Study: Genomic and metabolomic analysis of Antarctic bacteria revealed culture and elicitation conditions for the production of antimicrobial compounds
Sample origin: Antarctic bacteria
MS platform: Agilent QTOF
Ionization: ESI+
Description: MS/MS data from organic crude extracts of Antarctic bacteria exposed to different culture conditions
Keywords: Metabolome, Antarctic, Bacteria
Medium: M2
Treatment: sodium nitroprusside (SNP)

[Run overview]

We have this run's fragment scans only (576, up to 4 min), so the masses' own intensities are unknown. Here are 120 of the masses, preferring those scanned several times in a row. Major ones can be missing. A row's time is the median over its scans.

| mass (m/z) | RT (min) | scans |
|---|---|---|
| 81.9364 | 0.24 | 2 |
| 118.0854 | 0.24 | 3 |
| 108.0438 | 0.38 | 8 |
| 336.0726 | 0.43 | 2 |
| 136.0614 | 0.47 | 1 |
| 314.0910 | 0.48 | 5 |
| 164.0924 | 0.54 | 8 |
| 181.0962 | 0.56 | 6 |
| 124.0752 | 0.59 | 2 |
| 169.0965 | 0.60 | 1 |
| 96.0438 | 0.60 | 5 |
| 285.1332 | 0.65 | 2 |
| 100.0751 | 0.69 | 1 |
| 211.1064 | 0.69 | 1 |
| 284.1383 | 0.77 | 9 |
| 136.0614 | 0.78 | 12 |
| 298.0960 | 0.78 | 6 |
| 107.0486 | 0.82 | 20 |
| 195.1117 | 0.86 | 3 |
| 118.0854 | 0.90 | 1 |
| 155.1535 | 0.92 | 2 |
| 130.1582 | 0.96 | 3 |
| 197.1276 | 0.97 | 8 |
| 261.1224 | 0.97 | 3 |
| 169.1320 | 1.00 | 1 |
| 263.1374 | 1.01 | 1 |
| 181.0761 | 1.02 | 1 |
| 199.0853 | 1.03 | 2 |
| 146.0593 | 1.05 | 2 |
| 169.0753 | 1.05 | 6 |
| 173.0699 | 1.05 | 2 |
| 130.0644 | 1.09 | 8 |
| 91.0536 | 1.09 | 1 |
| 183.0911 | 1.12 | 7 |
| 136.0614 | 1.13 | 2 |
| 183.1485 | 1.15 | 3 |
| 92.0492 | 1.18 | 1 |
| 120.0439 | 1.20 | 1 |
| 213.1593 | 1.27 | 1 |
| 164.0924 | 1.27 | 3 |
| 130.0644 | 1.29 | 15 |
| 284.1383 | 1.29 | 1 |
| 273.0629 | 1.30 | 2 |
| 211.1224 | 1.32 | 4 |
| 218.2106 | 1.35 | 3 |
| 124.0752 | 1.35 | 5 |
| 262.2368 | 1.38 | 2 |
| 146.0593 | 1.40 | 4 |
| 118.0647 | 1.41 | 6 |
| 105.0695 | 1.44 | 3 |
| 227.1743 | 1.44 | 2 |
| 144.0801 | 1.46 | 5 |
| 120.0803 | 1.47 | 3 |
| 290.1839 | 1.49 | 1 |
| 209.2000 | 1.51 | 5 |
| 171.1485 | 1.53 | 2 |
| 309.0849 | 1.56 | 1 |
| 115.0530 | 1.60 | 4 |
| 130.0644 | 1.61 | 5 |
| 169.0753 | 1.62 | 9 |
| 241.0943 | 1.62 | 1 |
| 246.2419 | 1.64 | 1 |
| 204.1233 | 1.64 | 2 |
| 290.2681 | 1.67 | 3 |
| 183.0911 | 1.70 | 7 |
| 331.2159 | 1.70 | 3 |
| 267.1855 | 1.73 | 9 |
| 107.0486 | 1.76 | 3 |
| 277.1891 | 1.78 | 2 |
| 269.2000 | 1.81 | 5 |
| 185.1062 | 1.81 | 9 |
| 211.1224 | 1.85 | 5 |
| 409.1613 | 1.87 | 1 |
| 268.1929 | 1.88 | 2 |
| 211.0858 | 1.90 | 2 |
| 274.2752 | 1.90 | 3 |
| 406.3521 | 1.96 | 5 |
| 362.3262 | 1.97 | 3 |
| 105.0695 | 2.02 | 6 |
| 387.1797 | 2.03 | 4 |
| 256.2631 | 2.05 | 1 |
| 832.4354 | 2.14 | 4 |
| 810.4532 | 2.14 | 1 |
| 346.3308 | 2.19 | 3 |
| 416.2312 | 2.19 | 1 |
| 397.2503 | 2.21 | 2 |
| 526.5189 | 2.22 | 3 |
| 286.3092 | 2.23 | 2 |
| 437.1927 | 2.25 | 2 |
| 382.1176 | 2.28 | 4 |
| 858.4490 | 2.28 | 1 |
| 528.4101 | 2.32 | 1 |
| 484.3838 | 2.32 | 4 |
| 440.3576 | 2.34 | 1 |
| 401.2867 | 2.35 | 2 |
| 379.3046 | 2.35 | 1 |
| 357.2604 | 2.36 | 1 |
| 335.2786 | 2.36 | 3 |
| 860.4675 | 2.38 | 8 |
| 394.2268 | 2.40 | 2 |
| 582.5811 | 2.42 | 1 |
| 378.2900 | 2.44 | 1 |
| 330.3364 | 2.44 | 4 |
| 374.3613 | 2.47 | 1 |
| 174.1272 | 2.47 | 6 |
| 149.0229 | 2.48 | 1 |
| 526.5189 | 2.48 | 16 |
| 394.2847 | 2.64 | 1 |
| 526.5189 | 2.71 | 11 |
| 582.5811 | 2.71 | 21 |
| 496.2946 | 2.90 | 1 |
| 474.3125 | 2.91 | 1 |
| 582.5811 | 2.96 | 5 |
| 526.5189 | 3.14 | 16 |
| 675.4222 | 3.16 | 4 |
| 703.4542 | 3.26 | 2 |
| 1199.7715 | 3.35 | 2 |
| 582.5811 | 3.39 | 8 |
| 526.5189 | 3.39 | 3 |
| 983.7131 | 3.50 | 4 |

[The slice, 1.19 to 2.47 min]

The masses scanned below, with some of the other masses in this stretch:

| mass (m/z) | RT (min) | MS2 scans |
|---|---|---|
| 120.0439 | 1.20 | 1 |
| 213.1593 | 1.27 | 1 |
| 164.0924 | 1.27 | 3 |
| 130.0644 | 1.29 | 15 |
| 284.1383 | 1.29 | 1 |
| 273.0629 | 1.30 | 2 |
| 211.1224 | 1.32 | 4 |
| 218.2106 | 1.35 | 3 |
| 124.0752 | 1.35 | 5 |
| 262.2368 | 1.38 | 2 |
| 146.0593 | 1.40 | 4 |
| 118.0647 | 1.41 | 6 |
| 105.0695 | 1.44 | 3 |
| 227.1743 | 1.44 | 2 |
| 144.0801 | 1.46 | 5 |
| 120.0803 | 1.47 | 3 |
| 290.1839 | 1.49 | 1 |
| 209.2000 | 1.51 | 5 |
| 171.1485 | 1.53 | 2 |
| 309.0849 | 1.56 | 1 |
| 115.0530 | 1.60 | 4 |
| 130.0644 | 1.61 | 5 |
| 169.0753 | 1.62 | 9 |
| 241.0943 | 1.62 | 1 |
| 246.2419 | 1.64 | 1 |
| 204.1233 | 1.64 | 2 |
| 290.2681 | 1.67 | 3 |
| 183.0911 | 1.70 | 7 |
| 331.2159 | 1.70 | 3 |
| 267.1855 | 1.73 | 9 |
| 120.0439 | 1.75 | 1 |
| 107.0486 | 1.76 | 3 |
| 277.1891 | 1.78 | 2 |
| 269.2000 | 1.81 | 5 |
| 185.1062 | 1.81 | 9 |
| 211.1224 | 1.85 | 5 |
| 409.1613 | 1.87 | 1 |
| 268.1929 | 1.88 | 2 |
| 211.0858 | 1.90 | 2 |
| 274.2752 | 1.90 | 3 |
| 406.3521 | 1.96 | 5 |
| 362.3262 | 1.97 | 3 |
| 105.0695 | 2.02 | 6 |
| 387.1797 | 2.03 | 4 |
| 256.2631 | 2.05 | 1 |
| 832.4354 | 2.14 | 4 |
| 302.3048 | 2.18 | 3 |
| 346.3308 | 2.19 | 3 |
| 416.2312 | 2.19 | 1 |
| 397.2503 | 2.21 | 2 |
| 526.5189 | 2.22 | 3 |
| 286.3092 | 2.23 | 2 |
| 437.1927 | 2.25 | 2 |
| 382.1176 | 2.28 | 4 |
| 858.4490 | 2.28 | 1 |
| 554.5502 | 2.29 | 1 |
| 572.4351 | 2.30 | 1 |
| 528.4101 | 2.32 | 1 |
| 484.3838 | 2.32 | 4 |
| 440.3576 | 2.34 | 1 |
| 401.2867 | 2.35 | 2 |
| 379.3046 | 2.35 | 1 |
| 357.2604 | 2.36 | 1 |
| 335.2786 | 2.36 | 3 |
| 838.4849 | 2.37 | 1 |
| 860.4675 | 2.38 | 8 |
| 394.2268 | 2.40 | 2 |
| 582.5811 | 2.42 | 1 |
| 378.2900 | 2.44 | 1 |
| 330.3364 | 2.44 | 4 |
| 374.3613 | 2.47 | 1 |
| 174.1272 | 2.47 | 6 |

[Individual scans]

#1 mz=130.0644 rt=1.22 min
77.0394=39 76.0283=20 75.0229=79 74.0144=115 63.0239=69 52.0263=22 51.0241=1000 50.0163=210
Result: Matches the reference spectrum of Quinoline. Formula C9H7N, ion [M+H]+, structure c12ccccc1nccc2. Compound class: Organoheterocyclic compounds > Quinolines and derivatives.
Assigned peaks: 51.0241 = C4H3+ | 63.0239 = C5H3+ | 77.0394 = C6H5+ phenyl

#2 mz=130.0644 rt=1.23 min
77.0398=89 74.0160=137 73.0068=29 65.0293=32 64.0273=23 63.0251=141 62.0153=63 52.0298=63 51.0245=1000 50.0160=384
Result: [M+H]+ of Quinoline (C9H7N); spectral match. c1cccc2ncccc12.
Assigned peaks: 77.0398 = C6H5+ phenyl

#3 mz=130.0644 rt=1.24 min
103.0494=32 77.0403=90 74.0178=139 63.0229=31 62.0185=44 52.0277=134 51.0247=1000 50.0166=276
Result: Putatively Quinoline (C9H7N, [M+H]+): c1ccc2ncccc2c1.
Assigned peaks: 63.0229 = C5H3+

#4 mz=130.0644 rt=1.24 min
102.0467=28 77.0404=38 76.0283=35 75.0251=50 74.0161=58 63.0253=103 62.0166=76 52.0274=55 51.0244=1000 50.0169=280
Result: [M+H]+ of Quinoline (C9H7N); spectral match. c1ccc2ncccc2c1.
Assigned peaks: 51.0244 = C4H3+

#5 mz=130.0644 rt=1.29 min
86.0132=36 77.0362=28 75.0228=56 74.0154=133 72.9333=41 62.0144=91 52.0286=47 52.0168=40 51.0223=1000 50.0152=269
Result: [M+H]+ of Quinoline (C9H7N); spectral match. c1ccnc2ccccc12. Class: Organoheterocyclic compounds > Quinolines and derivatives.
Assigned peaks: 51.0223 = C4H3+

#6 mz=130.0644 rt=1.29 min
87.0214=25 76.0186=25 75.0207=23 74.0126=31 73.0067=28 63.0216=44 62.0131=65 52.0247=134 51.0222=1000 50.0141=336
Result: C9H7N, seen as [M+H]+. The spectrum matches Quinoline, c1ccc2ncccc2c1 (MSI level 2).
Assigned peaks: 51.0222 = C4H3+ | 63.0216 = C5H3+

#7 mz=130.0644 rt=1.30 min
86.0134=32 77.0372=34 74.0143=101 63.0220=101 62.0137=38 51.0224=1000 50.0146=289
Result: C9H7N, seen as [M+H]+. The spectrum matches Quinoline, c1ccc2ncccc2c1 (MSI level 2).
Assigned peaks: 51.0224 = C4H3+ | 63.0220 = C5H3+ | 77.0372 = C6H5+ phenyl

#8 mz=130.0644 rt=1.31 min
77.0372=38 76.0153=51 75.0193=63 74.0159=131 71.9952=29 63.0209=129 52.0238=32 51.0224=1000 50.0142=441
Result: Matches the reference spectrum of Quinoline. Formula C9H7N, ion [M+H]+, structure c1ccc2ncccc2c1. Stereochemistry is not determined.
Assigned peaks: 51.0224 = C4H3+ | 77.0372 = C6H5+ phenyl

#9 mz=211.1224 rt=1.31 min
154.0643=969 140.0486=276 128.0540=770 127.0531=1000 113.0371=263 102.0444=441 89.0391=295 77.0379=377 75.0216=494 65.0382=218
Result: C14H15N2+; most likely C14H14N2 as [M+H]+. No structure assigned. Confidence 0.94.
Assigned peaks: 65.0382 = C5H5+ | 77.0379 = C6H5+ | 89.0391 = C7H5+ | 113.0371 = C9H5+ | 127.0531 = C10H7+ | 140.0486 = C10H6N+ | 154.0643 = C11H8N+
Chance of each structure for C14H14N2 [M+H]+: 1-propyl-9H-pyrido[3,4-b]indole, CCCc1nccc2c1[nH]c1ccccc12 41% | none of these 59%

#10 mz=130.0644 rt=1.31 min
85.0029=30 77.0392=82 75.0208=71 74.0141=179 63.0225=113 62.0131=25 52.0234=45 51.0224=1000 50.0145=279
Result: Putatively Quinoline (C9H7N, [M+H]+): c1ccc2ncccc2c1 Regioisomers cannot be ruled out by MS2. Compound class: Organoheterocyclic compounds / Quinolines and derivatives.
Assigned peaks: 51.0224 = C4H3+ | 63.0225 = C5H3+ | 77.0392 = C6H5+ phenyl

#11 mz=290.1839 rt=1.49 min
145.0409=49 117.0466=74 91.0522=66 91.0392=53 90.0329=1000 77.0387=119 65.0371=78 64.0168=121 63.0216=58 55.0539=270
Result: Formula candidates: C16H24N3O2+ 0.19. Low-mass fragments fit 77.0387 C6H5+, 55.0539 C4H7+.

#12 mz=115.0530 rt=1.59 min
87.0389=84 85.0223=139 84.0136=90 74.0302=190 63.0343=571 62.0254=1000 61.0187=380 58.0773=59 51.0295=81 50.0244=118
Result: Ion formula C9H7+; adduct and structure open. Possibly formed in the source. Much of the strong signal is not assigned to this ion.

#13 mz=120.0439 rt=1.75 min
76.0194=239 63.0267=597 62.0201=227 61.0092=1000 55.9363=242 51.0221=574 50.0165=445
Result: Ion formula C7H6NO+; adduct and structure open. This scan alone may not settle the call. Much of the strong signal is not assigned to this ion.

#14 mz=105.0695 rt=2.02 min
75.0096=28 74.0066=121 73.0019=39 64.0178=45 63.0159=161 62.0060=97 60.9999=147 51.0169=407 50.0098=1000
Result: Ion formula C8H9+; adduct and structure open. Much of the strong signal is not assigned to this ion.

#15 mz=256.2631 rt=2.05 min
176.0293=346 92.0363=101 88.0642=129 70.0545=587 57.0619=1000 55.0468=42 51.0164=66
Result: Tentative composition C16H34NO+. This ion alone may not settle the call. Much of the strong signal is not assigned to this ion.

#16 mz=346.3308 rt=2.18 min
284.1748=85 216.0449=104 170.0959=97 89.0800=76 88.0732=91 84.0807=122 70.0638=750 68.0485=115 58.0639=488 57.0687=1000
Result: C20H44NO3+; most likely C20H43NO3 as [M+H]+. No structure assigned. Confidence 0.86.
Assigned peaks: 57.0687 = C4H9+ | 58.0639 = C3H8N+ | 68.0485 = C4H6N+ | 70.0638 = C4H8N+ | 84.0807 = C5H10N+
Chance of each structure for C20H43NO3 [M+H]+: 2-[2-(2-hydroxyethoxy)ethyl-tetradecylamino]ethanol, CCCCCCCCCCCCCCN(CCO)CCOCCO 44% | 2-[2-hydroxyethyl(2-tetradecoxyethyl)amino]ethanol, CCCCCCCCCCCCCCOCCN(CCO)CCO 25% | none of these 31%

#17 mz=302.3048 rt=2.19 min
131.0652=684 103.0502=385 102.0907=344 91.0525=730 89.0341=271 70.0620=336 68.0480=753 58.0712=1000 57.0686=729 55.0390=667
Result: Tentative composition C18H40NO2+. Much of the strong signal is not assigned to this ion.

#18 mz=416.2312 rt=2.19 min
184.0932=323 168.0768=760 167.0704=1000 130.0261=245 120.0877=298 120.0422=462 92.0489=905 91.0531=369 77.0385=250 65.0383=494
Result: C26H30N3O2+; most likely C26H29N3O2 as [M+H]+. No structure assigned. Confidence 0.83.
Assigned peaks: 65.0383 = C5H5+ | 77.0385 = C6H5+ | 91.0531 = C7H7+ | 92.0489 = C6H6N+ | 168.0768 = C7H10N3O2+

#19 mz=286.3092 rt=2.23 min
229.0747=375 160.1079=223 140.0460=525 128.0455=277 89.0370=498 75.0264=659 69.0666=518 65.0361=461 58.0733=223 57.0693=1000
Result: Tentative composition C18H40NO+. This scan alone may not settle the call. Much of the strong signal is not assigned to this ion.

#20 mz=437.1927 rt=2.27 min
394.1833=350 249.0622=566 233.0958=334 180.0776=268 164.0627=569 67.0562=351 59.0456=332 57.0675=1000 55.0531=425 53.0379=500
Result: Tentative composition C24H30NaO6+. This scan alone may not settle the call. Much of the strong signal is not assigned to this ion.

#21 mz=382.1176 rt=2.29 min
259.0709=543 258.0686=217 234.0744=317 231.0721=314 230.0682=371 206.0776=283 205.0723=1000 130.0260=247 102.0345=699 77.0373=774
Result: Not annotated.

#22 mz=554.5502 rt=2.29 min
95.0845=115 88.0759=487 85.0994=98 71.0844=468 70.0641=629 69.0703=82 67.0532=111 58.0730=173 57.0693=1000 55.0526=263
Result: Tentative composition C35H72NO3+. Confidence 0.88.
Assigned peaks: 55.0526 = C4H7+ | 57.0693 = C4H9+ | 67.0532 = C5H7+ | 69.0703 = C5H9+ | 71.0844 = C5H11+ | 85.0994 = C6H13+ | 95.0845 = C7H11+

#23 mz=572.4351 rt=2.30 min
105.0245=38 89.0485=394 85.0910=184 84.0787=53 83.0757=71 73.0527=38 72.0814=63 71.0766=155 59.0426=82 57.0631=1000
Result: Ion formula C28H62NO10+; adduct and structure open. This scan alone may not settle the call. Much of the strong signal is not assigned to this ion.

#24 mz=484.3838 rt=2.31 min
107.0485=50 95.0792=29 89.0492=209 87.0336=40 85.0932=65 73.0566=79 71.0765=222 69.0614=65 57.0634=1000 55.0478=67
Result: Tentative composition C24H54NO8+. This scan alone may not settle the call. Much of the strong signal is not assigned to this ion.

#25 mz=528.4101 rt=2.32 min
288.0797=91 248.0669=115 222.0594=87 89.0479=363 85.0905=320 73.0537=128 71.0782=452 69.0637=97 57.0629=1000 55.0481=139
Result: Tentative composition C26H58NO9+. This scan alone may not settle the call. Much of the strong signal is not assigned to this ion.

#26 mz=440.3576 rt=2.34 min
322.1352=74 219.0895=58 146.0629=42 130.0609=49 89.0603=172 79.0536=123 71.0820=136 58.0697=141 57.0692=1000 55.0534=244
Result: C22H50NO7+; most likely C22H46O7 as [M+NH4]+. No structure assigned. Confidence 0.82. Class: Organooxygen compounds.
Assigned peaks: 55.0534 = C4H7+ | 57.0692 = C4H9+ | 79.0536 = C6H7+ | 89.0603 = C4H9O2+
Chance of each structure for C22H46O7 [M+NH4]+: CCCCCCCCCCOCCOCCOCCOCCOCCOCCO 50% | none of these 50%

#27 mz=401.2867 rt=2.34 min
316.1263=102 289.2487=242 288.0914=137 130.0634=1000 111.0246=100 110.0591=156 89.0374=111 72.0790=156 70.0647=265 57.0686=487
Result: Low-mass fragments fit 72.0790 C4H10N+, 70.0647 C4H8N+, 57.0686 C4H9+. Commonly read as 70.0647 (proline immonium), though other structures fit.

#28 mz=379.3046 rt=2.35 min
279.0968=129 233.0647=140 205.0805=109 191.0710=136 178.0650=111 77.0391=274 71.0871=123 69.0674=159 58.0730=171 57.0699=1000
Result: Tentative composition C20H43O6+. This ion alone may not settle the call. Confidence 0.74.
Assigned peaks: 57.0699 = C4H9+ | 77.0391 = C6H5+

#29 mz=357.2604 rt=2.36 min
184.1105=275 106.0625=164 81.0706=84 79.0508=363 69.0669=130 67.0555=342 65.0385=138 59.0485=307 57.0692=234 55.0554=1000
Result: Tentative composition C20H37O5+. This scan alone may not settle the call. Confidence 0.82.
Assigned peaks: 55.0554 = C4H7+ | 57.0692 = C4H9+ | 59.0485 = C3H7O+ | 65.0385 = C5H5+ | 67.0555 = C5H7+ | 81.0706 = C6H9+

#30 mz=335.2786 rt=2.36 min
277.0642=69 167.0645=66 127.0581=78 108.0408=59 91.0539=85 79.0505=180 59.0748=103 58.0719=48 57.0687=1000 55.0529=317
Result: Tentative composition C18H39O5+. Confidence 0.72.
Assigned peaks: 55.0529 = C4H7+ | 57.0687 = C4H9+ | 91.0539 = C7H7+
Chance of each structure for C18H38O5 [M+H]+: 2-[2-[2-(2-decoxyethoxy)ethoxy]ethoxy]ethanol, CCCCCCCCCCOCCOCCOCCOCCO 25% | 2-[2-[2-[2-(8-methylnonoxy)ethoxy]ethoxy]ethoxy]ethanol, CC(C)CCCCCCCOCCOCCOCCOCCO 4% | 2-[2-[2-[2-(3-methylnonoxy)ethoxy]ethoxy]ethoxy]ethanol, CCCCCCC(C)CCOCCOCCOCCOCCO 3% | none of these 68%

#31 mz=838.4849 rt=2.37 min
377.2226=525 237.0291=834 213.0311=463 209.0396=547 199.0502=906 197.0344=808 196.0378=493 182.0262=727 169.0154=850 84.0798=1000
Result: Low-mass fragments fit 84.0798 C5H10N+. Commonly read as 84.0798 (lysine or pipecolate immonium), though other structures fit.

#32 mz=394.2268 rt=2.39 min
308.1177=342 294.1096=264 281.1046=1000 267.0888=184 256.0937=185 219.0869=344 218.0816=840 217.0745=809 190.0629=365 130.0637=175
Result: Formula candidates: C18H36NO6S+ 0.11.

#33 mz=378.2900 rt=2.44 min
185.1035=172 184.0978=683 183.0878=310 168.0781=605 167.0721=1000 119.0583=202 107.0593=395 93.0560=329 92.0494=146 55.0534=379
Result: Low-mass fragments fit 92.0494 C6H6N+, 55.0534 C4H7+.

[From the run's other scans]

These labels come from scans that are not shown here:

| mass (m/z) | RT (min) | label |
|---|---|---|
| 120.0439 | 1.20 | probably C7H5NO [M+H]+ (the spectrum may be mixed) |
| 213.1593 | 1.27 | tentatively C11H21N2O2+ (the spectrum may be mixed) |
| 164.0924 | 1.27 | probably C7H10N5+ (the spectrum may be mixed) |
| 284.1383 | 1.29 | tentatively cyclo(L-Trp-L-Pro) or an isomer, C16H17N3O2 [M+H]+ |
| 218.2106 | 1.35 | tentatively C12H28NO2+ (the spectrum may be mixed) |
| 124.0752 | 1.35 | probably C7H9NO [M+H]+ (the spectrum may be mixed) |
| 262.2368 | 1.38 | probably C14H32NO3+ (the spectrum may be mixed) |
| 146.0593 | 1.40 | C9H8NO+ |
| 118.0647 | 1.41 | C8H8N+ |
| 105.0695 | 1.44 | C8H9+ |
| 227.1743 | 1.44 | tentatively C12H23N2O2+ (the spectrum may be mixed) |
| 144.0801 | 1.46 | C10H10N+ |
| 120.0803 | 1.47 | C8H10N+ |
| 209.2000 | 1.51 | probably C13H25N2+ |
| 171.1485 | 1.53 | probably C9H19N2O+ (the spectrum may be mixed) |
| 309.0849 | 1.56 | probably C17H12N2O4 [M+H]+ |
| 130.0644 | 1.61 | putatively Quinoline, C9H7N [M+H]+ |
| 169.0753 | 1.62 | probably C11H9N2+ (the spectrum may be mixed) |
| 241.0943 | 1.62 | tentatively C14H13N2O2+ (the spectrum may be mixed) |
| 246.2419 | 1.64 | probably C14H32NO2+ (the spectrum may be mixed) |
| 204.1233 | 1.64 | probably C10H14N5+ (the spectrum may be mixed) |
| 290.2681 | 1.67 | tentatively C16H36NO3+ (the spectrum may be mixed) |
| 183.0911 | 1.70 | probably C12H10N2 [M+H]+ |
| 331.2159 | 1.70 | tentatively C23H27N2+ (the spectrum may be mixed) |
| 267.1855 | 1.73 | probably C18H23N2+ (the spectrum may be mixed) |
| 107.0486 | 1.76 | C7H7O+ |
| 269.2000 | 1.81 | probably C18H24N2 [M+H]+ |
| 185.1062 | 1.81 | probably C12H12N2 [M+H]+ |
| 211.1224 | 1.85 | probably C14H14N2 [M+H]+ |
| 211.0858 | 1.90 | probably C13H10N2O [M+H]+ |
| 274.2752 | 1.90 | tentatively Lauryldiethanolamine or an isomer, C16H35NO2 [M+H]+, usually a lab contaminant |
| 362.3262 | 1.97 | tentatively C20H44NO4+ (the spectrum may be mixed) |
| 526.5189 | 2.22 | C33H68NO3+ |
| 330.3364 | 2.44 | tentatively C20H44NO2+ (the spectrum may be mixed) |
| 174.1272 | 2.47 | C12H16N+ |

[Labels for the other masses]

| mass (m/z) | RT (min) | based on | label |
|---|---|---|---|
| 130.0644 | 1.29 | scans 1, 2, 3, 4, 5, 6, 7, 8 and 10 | putatively Quinoline, C9H7N [M+H]+ |
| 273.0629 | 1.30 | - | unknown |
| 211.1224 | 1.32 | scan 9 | probably C14H14N2 [M+H]+ |
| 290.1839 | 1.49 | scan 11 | unknown |
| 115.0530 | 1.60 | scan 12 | probably C9H7+ (the spectrum may be mixed) |
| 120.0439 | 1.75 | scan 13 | probably C7H6NO+ (the spectrum may be mixed) |
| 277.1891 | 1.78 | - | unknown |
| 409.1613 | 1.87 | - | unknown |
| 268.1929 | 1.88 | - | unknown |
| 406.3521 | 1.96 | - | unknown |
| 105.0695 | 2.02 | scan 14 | probably C8H9+ (the spectrum may be mixed) |
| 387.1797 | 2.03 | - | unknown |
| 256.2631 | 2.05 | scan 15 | tentatively C16H34NO+ (the spectrum may be mixed) |
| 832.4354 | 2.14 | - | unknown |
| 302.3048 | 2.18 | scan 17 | tentatively C18H40NO2+ (the spectrum may be mixed) |
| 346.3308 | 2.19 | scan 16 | probably C20H43NO3 [M+H]+ |
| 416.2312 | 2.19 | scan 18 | probably C26H29N3O2 [M+H]+ |
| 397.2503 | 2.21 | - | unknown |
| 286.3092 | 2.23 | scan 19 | tentatively C18H40NO+ (the spectrum may be mixed) |
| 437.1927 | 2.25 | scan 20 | tentatively C24H30NaO6+ (the spectrum may be mixed) |
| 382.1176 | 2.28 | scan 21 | unknown |
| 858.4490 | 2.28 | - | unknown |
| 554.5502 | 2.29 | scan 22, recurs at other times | tentatively C35H72NO3+ (perhaps background, or a peak's tail) |
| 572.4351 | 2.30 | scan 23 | probably C28H62NO10+ (the spectrum may be mixed) |
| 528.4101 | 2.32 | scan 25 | tentatively C26H58NO9+ (the spectrum may be mixed) |
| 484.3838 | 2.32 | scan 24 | tentatively C24H54NO8+ (the spectrum may be mixed) |
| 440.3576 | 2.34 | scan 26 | probably C22H46O7 [M+NH4]+ |
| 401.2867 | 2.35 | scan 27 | unknown |
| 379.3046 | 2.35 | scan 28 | tentatively C20H43O6+ |
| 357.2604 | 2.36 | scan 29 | tentatively C20H37O5+ |
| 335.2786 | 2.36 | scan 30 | tentatively C18H39O5+ |
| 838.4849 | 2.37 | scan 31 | unknown |
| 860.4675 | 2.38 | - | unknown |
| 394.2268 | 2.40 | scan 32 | unknown |
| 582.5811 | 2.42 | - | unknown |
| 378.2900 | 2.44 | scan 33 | unknown |
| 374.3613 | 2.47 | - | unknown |